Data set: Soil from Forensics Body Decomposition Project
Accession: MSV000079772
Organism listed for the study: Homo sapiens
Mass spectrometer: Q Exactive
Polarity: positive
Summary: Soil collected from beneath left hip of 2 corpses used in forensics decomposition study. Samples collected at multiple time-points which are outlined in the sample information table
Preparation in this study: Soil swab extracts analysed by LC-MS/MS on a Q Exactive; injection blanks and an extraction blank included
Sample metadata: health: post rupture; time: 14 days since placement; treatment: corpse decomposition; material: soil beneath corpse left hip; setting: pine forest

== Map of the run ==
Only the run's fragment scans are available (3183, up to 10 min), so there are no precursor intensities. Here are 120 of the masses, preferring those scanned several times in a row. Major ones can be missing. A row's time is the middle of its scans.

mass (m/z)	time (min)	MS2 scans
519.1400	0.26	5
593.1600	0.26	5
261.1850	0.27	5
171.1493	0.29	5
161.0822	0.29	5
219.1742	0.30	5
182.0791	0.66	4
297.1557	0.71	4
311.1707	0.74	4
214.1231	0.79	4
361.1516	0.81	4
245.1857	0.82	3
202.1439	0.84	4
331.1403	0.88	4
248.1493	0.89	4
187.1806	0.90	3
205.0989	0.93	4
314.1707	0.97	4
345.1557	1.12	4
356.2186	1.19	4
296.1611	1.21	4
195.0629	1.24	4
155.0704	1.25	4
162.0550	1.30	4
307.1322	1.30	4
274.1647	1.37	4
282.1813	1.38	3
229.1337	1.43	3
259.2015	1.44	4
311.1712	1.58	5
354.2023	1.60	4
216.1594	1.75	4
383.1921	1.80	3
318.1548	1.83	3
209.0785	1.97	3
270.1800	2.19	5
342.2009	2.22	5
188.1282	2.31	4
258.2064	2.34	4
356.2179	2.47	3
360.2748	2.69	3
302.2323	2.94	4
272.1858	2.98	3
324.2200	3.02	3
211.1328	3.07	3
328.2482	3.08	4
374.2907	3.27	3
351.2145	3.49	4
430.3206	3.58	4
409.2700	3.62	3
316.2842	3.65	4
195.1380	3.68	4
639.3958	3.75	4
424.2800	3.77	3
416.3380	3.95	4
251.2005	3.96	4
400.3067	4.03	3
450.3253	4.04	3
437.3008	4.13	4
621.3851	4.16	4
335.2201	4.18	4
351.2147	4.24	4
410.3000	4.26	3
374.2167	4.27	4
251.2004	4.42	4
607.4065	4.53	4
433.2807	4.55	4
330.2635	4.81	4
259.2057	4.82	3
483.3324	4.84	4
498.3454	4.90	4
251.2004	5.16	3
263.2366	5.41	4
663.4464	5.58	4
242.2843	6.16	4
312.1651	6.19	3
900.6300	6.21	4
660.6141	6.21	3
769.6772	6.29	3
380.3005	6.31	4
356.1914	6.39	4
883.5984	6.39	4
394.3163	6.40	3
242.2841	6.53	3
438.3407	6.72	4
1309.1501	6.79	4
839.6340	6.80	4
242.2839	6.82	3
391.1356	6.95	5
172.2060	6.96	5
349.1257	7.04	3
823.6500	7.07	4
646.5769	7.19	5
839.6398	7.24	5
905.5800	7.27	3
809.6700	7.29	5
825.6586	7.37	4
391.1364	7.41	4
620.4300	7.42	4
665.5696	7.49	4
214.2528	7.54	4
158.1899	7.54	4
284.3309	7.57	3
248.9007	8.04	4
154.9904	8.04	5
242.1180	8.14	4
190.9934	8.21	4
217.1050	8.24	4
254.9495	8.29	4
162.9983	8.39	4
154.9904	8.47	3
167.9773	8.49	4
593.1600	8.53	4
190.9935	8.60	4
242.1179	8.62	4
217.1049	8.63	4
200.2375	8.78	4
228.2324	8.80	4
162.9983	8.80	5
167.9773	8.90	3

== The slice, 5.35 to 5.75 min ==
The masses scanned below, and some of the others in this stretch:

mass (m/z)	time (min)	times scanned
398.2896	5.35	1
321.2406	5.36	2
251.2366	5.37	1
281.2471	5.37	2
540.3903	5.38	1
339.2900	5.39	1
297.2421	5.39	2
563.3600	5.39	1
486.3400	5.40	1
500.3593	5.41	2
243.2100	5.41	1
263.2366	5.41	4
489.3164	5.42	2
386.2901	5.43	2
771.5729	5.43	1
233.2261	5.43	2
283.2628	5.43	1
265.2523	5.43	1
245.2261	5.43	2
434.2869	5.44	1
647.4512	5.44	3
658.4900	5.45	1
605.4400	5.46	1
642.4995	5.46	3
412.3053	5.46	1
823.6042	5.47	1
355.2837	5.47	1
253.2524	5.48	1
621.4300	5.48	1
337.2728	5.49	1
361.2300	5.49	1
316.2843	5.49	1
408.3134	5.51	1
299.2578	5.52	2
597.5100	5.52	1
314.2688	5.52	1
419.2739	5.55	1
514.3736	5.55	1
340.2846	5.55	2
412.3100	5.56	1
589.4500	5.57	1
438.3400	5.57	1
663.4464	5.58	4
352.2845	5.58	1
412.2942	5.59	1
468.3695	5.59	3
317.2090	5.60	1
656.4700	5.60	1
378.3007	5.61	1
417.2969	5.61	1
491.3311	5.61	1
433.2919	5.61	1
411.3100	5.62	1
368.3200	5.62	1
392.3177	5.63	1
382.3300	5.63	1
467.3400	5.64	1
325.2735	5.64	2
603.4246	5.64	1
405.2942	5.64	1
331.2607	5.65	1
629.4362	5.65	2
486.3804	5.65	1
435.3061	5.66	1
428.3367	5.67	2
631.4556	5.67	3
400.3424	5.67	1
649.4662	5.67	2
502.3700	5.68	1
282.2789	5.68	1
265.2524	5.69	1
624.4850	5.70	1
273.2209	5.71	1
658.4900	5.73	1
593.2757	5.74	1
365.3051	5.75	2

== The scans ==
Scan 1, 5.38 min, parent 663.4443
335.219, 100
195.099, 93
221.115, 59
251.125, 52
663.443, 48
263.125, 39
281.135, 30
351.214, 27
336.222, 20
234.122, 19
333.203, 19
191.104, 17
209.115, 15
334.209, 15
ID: C36H64NaO9+; most likely C36H64O9 as [M+Na]+. No structure assigned.
Annotated peaks:
  m/z 191.104 C10H16NaO2+
  m/z 195.099 C9H16NaO3+
  m/z 209.115 C10H18NaO3+
  m/z 221.115 C11H18NaO3+
  m/z 251.125 C12H20NaO4+
  m/z 263.125 C13H20NaO4+
  m/z 281.135 C13H22NaO5+
  m/z 333.203 C18H30NaO4+
  m/z 335.219 C18H32NaO4+
  m/z 351.214 C18H32NaO5+
  m/z 663.443 C36H64NaO9+ precursor

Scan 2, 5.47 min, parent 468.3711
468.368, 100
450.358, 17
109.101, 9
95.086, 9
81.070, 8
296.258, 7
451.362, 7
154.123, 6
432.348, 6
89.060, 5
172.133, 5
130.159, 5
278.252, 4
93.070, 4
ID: Fragments with one fitting formula: 130.159 C8H20N+, 109.101 C8H13+, 95.086 C7H11+, 93.070 C7H9+, 89.060 C4H9O2+, 81.070 C6H9+. Often a marker: 89.060 (polyethylene glycol unit); isomers are possible. No confident formula. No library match.

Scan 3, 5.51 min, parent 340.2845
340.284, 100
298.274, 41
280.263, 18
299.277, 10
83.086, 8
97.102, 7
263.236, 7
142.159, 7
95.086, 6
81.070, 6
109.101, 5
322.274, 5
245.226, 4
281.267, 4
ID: C20H38NO3+; most likely C20H37NO3 as [M+H]+. No structure assigned. Likely class: Fatty Acyls.
Annotated peaks:
  m/z 81.070 C6H9+
  m/z 83.086 C6H11+
  m/z 95.086 C7H11+
  m/z 97.102 C7H13+
  m/z 109.101 C8H13+
  m/z 142.159 C9H20N+
  m/z 245.226 C18H29+
  m/z 263.236 C18H31O+ (C2H7NO2 lost)
  m/z 280.263 C18H34NO+ (C2H4O2 lost)
  m/z 298.274 C18H36NO2+ (C2H2O lost)
  m/z 322.274 C20H36NO2+ (H2O lost)
  m/z 340.284 C20H38NO3+ precursor

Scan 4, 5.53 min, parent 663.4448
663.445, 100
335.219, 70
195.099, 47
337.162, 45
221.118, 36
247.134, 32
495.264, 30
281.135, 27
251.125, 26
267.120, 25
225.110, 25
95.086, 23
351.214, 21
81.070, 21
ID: C36H64NaO9+; most likely C36H64O9 as [M+Na]+. No structure assigned. This scan alone may not settle the call.
Annotated peaks:
  m/z 81.070 C6H9+
  m/z 95.086 C7H11+
  m/z 195.099 C9H16NaO3+
  m/z 221.118 C13H17O3+
  m/z 225.110 C10H18NaO4+
  m/z 251.125 C12H20NaO4+
  m/z 267.120 C12H20NaO5+
  m/z 281.135 C13H22NaO5+
  m/z 335.219 C18H32NaO4+
  m/z 337.162 C16H26NaO6+
  m/z 351.214 C18H32NaO5+
  m/z 663.445 C36H64NaO9+ precursor

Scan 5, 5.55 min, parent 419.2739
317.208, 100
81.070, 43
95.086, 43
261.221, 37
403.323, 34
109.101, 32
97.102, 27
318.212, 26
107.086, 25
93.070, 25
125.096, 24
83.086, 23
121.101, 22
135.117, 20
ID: Fragments with one fitting formula: 135.117 C10H15+, 109.101 C8H13+, 107.086 C8H11+, 97.102 C7H13+, 95.086 C7H11+, 93.070 C7H9+, 83.086 C6H11+, 81.070 C6H9+. No confident formula. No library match.

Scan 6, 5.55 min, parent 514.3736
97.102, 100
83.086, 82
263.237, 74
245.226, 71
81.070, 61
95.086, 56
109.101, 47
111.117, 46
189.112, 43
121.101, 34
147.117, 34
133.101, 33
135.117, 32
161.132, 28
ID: Ion formula probably C28H52NO7+.
Annotated peaks:
  m/z 81.070 C6H9+
  m/z 83.086 C6H11+
  m/z 95.086 C7H11+
  m/z 97.102 C7H13+
  m/z 109.101 C8H13+
  m/z 111.117 C8H15+
  m/z 135.117 C10H15+
  m/z 147.117 C11H15+
  m/z 161.132 C12H17+
  m/z 189.112 C9H17O4+
  m/z 245.226 C18H29+
  m/z 263.237 C18H31O+

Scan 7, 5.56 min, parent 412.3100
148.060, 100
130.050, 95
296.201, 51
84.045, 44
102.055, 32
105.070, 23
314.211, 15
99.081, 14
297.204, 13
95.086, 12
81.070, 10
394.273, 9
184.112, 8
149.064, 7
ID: Fragments with one fitting formula: 130.050 C5H8NO3+, 105.070 C8H9+, 102.055 C4H8NO2+, 99.081 C6H11O+, 95.086 C7H11+, 84.045 C4H6NO+, 81.070 C6H9+. Often a marker: 84.045 (glutamate or glutamine fragment); isomers are possible. No confident formula. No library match.

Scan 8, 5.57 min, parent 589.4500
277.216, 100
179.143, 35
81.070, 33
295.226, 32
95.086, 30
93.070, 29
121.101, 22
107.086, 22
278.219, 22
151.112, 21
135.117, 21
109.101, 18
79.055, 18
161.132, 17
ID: Fragments with one fitting formula: 161.132 C12H17+, 135.117 C10H15+, 109.101 C8H13+, 107.086 C8H11+, 95.086 C7H11+, 93.070 C7H9+, 81.070 C6H9+, 79.055 C6H7+. Tentative formulas, best first: C33H65O6S+ 0.09. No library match.

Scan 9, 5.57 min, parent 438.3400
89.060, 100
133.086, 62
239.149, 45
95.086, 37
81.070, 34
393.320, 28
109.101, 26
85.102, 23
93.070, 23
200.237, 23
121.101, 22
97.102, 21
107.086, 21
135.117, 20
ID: Losses from the precursor: CH3NO to 393.320. Fragments with one fitting formula: 135.117 C10H15+, 109.101 C8H13+, 107.086 C8H11+, 97.102 C7H13+, 95.086 C7H11+, 93.070 C7H9+, 89.060 C4H9O2+, 85.102 C6H13+, 81.070 C6H9+. Often a marker: 89.060 (polyethylene glycol unit); isomers are possible. No confident formula. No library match.

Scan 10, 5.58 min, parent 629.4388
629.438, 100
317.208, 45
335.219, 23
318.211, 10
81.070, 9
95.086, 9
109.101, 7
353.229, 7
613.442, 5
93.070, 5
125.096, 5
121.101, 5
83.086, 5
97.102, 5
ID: C36H62NaO7+; most likely C36H62O7 as [M+Na]+. No structure assigned.
Annotated peaks:
  m/z 81.070 C6H9+
  m/z 83.086 C6H11+
  m/z 93.070 C7H9+
  m/z 95.086 C7H11+
  m/z 97.102 C7H13+
  m/z 109.101 C8H13+
  m/z 317.208 C18H30NaO3+
  m/z 335.219 C18H32NaO4+
  m/z 353.229 C18H34NaO5+
  m/z 629.438 C36H62NaO7+ precursor

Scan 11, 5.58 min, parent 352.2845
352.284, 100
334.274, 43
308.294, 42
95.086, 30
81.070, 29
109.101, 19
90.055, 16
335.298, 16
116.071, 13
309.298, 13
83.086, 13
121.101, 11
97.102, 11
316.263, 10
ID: Ion formula C21H38NO3+; adduct and structure open.
Annotated peaks:
  m/z 81.070 C6H9+
  m/z 83.086 C6H11+
  m/z 90.055 C3H8NO2+
  m/z 95.086 C7H11+
  m/z 97.102 C7H13+
  m/z 109.101 C8H13+
  m/z 116.071 C5H10NO2+
  m/z 308.294 C20H38NO+ (CO2 lost)
  m/z 316.263 C21H34NO+ (2 H2O lost)
  m/z 334.274 C21H36NO2+ (H2O lost)
  m/z 352.284 C21H38NO3+ precursor

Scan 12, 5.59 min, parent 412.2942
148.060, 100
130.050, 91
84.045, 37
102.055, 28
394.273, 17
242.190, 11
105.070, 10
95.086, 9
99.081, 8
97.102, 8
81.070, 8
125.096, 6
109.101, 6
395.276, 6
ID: Fragments with one fitting formula: 130.050 C5H8NO3+, 109.101 C8H13+, 105.070 C8H9+, 102.055 C4H8NO2+, 99.081 C6H11O+, 97.102 C7H13+, 95.086 C7H11+, 84.045 C4H6NO+, 81.070 C6H9+. Often a marker: 84.045 (glutamate or glutamine fragment); isomers are possible. No confident formula. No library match.

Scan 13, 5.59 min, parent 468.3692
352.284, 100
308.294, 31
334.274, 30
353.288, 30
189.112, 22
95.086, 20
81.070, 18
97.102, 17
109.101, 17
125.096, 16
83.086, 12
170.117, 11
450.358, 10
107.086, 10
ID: Formula C27H49NO5 ([M+H]+), rings plus double bonds: 4. No structure assigned.
Annotated peaks:
  m/z 81.070 C6H9+
  m/z 83.086 C6H11+
  m/z 95.086 C7H11+
  m/z 97.102 C7H13+
  m/z 107.086 C8H11+
  m/z 109.101 C8H13+
  m/z 170.117 C9H16NO2+
  m/z 189.112 C9H17O4+
  m/z 308.294 C20H38NO+
  m/z 334.274 C21H36NO2+
  m/z 352.284 C21H38NO3+
  m/z 450.358 C27H48NO4+ (H2O lost)

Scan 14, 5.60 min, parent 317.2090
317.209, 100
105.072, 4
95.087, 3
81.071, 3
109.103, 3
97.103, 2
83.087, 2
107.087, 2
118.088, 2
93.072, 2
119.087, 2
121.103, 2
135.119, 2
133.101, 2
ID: Ion formula C18H30NaO3+; adduct and structure open. This ion alone may not settle the call.

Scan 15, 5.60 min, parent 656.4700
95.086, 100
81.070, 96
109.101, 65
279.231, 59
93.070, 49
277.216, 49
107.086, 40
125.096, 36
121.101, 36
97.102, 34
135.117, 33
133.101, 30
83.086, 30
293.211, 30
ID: Ion formula probably C36H66NO9+.
Annotated peaks:
  m/z 81.070 C6H9+
  m/z 83.086 C6H11+
  m/z 93.070 C7H9+
  m/z 95.086 C7H11+
  m/z 97.102 C7H13+
  m/z 107.086 C8H11+
  m/z 109.101 C8H13+
  m/z 135.117 C10H15+
  m/z 277.216 C18H29O2+
  m/z 279.231 C18H31O2+
  m/z 293.211 C18H29O3+

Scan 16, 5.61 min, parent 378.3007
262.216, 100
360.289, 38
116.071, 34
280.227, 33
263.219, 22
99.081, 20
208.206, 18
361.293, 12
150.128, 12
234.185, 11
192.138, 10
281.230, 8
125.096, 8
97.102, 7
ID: Ion formula C23H40NO3+; adduct and structure open.
Annotated peaks:
  m/z 97.102 C7H13+
  m/z 99.081 C6H11O+
  m/z 116.071 C5H10NO2+
  m/z 150.128 C10H16N+
  m/z 192.138 C12H18NO+
  m/z 208.206 C14H26N+
  m/z 234.185 C15H24NO+
  m/z 262.216 C17H28NO+
  m/z 280.227 C17H30NO2+ (C6H10O lost)
  m/z 360.289 C23H38NO2+ (H2O lost)

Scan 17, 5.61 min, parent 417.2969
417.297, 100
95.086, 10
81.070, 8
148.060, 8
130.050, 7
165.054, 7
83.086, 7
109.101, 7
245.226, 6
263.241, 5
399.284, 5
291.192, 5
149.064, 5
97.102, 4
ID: Fragments with one fitting formula: 130.050 C5H8NO3+, 109.101 C8H13+, 97.102 C7H13+, 95.086 C7H11+, 83.086 C6H11+, 81.070 C6H9+. Tentative formulas, best first: C21H41N2O6+ 0.15. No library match.

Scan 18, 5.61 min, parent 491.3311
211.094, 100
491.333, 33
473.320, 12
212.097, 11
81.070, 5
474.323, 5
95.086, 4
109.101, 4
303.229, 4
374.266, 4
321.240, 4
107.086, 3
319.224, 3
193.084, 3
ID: Losses from the precursor: H2O to 473.320. Fragments with one fitting formula: 81.070 C6H9+. No confident formula. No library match.

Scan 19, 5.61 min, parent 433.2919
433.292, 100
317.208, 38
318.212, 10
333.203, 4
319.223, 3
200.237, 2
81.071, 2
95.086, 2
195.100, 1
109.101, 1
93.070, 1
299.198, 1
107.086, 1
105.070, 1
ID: C24H42NaO5+; most likely C24H42O5 as [M+Na]+. No structure assigned.
Annotated peaks:
  m/z 81.071 C6H9+
  m/z 95.086 C7H11+
  m/z 317.208 C18H30NaO3+
  m/z 333.203 C18H30NaO4+
  m/z 433.292 C24H42NaO5+ precursor

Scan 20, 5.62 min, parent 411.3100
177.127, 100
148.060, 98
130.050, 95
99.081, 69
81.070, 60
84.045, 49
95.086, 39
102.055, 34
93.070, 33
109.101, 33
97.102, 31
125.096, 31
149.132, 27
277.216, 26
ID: Appears at about the same time as scan 19, and together they fit one molecule, C24H42O5, as [M+Na]+ there and [M+H]+ here. The ion is then C24H43O5+.
Annotated peaks:
  m/z 81.070 C6H9+
  m/z 93.070 C7H9+
  m/z 95.086 C7H11+
  m/z 97.102 C7H13+
  m/z 99.081 C6H11O+
  m/z 109.101 C8H13+
  m/z 149.132 C11H17+
  m/z 177.127 C12H17O+
  m/z 277.216 C18H29O2+

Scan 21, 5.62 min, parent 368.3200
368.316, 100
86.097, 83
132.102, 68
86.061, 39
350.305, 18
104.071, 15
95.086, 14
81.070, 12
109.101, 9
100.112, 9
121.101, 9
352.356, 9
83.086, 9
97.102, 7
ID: Fragments with one fitting formula: 132.102 C6H14NO2+, 109.101 C8H13+, 104.071 C4H10NO2+, 100.112 C6H14N+, 97.102 C7H13+, 95.086 C7H11+, 86.097 C5H12N+, 86.061 C4H8NO+, 83.086 C6H11+, 81.070 C6H9+. Often a marker: 86.097 (leucine or isoleucine immonium); isomers are possible. No confident formula. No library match.

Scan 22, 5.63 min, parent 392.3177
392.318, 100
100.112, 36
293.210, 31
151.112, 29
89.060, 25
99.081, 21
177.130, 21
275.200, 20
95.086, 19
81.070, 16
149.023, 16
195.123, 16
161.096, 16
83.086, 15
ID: Fragments with one fitting formula: 100.112 C6H14N+, 99.081 C6H11O+, 95.086 C7H11+, 89.060 C4H9O2+, 83.086 C6H11+, 81.070 C6H9+. Often a marker: 89.060 (polyethylene glycol unit); isomers are possible. No confident formula. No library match.

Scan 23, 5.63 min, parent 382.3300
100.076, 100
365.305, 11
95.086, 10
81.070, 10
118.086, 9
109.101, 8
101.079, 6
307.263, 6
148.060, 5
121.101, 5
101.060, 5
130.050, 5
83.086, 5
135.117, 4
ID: Ion formula probably C23H44NO3+. This scan alone may not settle the call.
Annotated peaks:
  m/z 81.070 C6H9+
  m/z 83.086 C6H11+
  m/z 95.086 C7H11+
  m/z 100.076 C5H10NO+
  m/z 101.060 C5H9O2+
  m/z 109.101 C8H13+
  m/z 118.086 C5H12NO2+
  m/z 130.050 C5H8NO3+
  m/z 135.117 C10H15+
  m/z 307.263 C20H35O2+ (C3H9NO lost)
  m/z 365.305 C23H41O3+ (NH3 lost)

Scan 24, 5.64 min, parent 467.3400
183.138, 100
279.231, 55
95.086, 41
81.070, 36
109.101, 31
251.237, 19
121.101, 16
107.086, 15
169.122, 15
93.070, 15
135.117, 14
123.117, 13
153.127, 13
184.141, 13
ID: Fragments with one fitting formula: 135.117 C10H15+, 123.117 C9H15+, 109.101 C8H13+, 107.086 C8H11+, 95.086 C7H11+, 93.070 C7H9+, 81.070 C6H9+. No confident formula. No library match.

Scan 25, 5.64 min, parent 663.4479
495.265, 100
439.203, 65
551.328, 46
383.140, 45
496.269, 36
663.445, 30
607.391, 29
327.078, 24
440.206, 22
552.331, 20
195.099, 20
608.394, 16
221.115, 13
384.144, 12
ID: No confident formula. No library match.

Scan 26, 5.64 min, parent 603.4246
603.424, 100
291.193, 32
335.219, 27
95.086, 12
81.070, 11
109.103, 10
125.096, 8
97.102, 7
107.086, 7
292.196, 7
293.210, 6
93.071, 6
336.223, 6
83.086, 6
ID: Fragments with one fitting formula: 107.086 C8H11+, 97.102 C7H13+, 95.086 C7H11+, 83.086 C6H11+, 81.070 C6H9+. No confident formula. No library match.

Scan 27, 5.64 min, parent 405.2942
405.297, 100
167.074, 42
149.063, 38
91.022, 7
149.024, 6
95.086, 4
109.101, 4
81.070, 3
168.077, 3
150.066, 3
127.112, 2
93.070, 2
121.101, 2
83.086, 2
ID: Fragments with one fitting formula: 127.112 C8H15O+, 109.101 C8H13+, 95.086 C7H11+, 81.070 C6H9+. No confident formula. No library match.

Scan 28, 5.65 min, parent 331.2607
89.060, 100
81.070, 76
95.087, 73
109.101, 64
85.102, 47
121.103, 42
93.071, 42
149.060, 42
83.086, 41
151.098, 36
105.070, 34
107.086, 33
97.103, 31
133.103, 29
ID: Fragments with one fitting formula: 109.101 C8H13+, 107.086 C8H11+, 105.070 C8H9+, 89.060 C4H9O2+, 85.102 C6H13+, 83.086 C6H11+, 81.070 C6H9+. Often a marker: 89.060 (polyethylene glycol unit); isomers are possible. No confident formula. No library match.

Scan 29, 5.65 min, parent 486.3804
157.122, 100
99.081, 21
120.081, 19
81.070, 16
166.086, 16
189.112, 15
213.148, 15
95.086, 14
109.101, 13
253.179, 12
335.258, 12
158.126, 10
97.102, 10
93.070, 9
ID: Fragments with one fitting formula: 120.081 C8H10N+, 109.101 C8H13+, 99.081 C6H11O+, 97.102 C7H13+, 95.086 C7H11+, 93.070 C7H9+, 81.070 C6H9+. Often a marker: 120.081 (phenylalanine immonium); isomers are possible. Tentative formulas, best first: C27H52NO6+ 0.35. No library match.

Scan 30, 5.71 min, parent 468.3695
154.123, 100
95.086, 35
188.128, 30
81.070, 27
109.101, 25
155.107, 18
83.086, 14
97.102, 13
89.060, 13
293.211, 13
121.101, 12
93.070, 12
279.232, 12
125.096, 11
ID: Tentative formulas, best first: C27H50NO5+ 0.59. Assuming C27H50NO5+: assigned product ions: 293.211 C18H29O3+, 279.232 C18H31O2+, 188.128 C9H18NO3+, 155.107 C9H15O2+, 154.123 C9H16NO+, 109.101 C8H13+, 97.102 C7H13+, 95.086 C7H11+, 93.070 C7H9+, 83.086 C6H11+, 81.070 C6H9+. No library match.

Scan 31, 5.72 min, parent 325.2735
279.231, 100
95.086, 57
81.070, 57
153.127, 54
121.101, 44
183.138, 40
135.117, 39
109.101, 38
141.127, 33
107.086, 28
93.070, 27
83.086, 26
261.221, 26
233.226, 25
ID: C20H37O3+; most likely C20H36O3 as [M+H]+. No structure assigned.
Annotated peaks:
  m/z 81.070 C6H9+
  m/z 83.086 C6H11+
  m/z 93.070 C7H9+
  m/z 95.086 C7H11+
  m/z 107.086 C8H11+
  m/z 109.101 C8H13+
  m/z 135.117 C10H15+
  m/z 141.127 C9H17O+
  m/z 153.127 C10H17O+
  m/z 183.138 C11H19O2+
  m/z 233.226 C17H29+ (C3H8O3 lost)
  m/z 261.221 C18H29O+
  m/z 279.231 C18H31O2+ (C2H6O lost)

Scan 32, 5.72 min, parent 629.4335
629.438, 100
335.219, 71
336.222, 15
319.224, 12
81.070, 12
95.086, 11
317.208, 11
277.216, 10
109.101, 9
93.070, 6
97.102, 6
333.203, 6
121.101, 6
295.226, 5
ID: Fragments with one fitting formula: 109.101 C8H13+, 97.102 C7H13+, 95.086 C7H11+, 93.070 C7H9+, 81.070 C6H9+. No confident formula. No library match.

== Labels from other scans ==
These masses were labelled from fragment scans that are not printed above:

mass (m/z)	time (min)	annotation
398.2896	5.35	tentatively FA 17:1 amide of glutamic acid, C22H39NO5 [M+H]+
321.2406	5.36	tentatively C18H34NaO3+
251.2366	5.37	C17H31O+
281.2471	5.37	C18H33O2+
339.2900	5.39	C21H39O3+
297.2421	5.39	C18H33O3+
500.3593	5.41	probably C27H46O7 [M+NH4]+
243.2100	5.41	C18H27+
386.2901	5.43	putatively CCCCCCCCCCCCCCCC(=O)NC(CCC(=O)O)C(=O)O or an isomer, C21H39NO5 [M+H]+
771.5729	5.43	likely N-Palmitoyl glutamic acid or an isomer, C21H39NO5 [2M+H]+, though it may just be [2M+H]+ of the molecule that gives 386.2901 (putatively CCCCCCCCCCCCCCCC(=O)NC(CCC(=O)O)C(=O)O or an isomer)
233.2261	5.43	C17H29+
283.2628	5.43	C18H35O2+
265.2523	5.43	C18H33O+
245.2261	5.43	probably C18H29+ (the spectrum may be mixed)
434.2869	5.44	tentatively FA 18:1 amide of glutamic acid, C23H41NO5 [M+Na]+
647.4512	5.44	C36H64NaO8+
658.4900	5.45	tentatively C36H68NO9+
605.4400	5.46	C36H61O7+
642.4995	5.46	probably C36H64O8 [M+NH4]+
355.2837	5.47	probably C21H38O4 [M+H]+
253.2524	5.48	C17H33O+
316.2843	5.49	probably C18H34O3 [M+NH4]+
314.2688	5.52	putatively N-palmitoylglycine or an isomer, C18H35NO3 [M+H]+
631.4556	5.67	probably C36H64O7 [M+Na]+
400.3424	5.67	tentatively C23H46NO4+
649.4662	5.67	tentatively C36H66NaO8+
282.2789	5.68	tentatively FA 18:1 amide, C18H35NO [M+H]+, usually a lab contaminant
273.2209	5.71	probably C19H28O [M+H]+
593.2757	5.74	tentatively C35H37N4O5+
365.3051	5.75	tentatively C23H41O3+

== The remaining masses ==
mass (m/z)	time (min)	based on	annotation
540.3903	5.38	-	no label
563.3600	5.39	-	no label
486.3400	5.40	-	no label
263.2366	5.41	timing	probably [M+H-2H2O]+ of the molecule that gives 316.2843 (C18H34O3)
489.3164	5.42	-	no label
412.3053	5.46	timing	probably [M+H]+ of the molecule that gives 434.2869 (tentatively FA 18:1 amide of glutamic acid)
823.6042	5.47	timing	probably [2M+H]+ of the molecule that gives 434.2869 (tentatively FA 18:1 amide of glutamic acid)
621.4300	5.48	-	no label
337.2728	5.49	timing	probably [M+H-H2O]+ of the molecule that gives 355.2837 (C21H38O4)
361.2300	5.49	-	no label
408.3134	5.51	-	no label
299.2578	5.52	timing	probably [M+H]+ of the molecule that gives 316.2843 (C18H34O3)
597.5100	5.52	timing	probably [2M+H]+ of the molecule that gives 316.2843 (C18H34O3)
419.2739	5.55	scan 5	no label
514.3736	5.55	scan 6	tentatively C28H52NO7+
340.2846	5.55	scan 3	probably C20H37NO3 [M+H]+
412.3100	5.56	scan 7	no label
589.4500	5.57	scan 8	no label
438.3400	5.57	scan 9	no label
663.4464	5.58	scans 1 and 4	probably C36H64O9 [M+Na]+
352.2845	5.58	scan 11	C21H38NO3+
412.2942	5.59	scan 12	no label
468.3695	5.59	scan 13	probably C27H49NO5 [M+H]+
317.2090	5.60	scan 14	probably C18H30NaO3+
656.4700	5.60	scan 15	tentatively C36H66NO9+
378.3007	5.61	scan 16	C23H40NO3+
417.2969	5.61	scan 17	no label
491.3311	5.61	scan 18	no label
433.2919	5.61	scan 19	probably C24H42O5 [M+Na]+
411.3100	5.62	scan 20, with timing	probably [M+H]+ of the molecule that gives 433.2919 (C24H42O5)
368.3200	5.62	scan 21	no label
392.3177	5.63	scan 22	no label
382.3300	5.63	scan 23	tentatively C23H44NO3+
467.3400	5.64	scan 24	no label
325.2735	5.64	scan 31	probably C20H36O3 [M+H]+
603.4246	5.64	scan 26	no label
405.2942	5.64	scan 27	no label
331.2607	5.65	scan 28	no label
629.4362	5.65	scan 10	probably C36H62O7 [M+Na]+
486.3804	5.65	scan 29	no label
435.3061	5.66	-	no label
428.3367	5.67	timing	probably [M+NH4]+ of the molecule that gives 433.2919 (C24H42O5)
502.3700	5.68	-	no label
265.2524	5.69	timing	probably [M+H-NH3]+ of the molecule that gives 282.2789 (tentatively FA 18:1 amide), usually a lab contaminant
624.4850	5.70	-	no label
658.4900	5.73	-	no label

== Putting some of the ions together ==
- At 5.44 min, 3 masses probably come from one molecule, tentatively FA 18:1 amide of glutamic acid (C23H41NO5): 434.2869 [M+Na]+, 412.3053 [M+H]+ and 823.6042 [2M+H]+.
- At 5.47 min, 2 masses probably come from one molecule, C21H38O4: 355.2837 [M+H]+ and 337.2728 [M+H-H2O]+.
- At 5.49 min, 4 masses probably come from one molecule, C18H34O3: 316.2843 [M+NH4]+, 299.2578 [M+H]+, 263.2366 [M+H-2H2O]+ and 597.5100 [2M+H]+.
- At 5.61 min, 3 masses probably come from one molecule, C24H42O5: 433.2919 [M+Na]+, 411.3100 [M+H]+ and 428.3367 [M+NH4]+.
- At 5.68 min, 2 masses probably come from one molecule, tentatively FA 18:1 amide (C18H35NO), usually a lab contaminant: 282.2789 [M+H]+ and 265.2524 [M+H-NH3]+.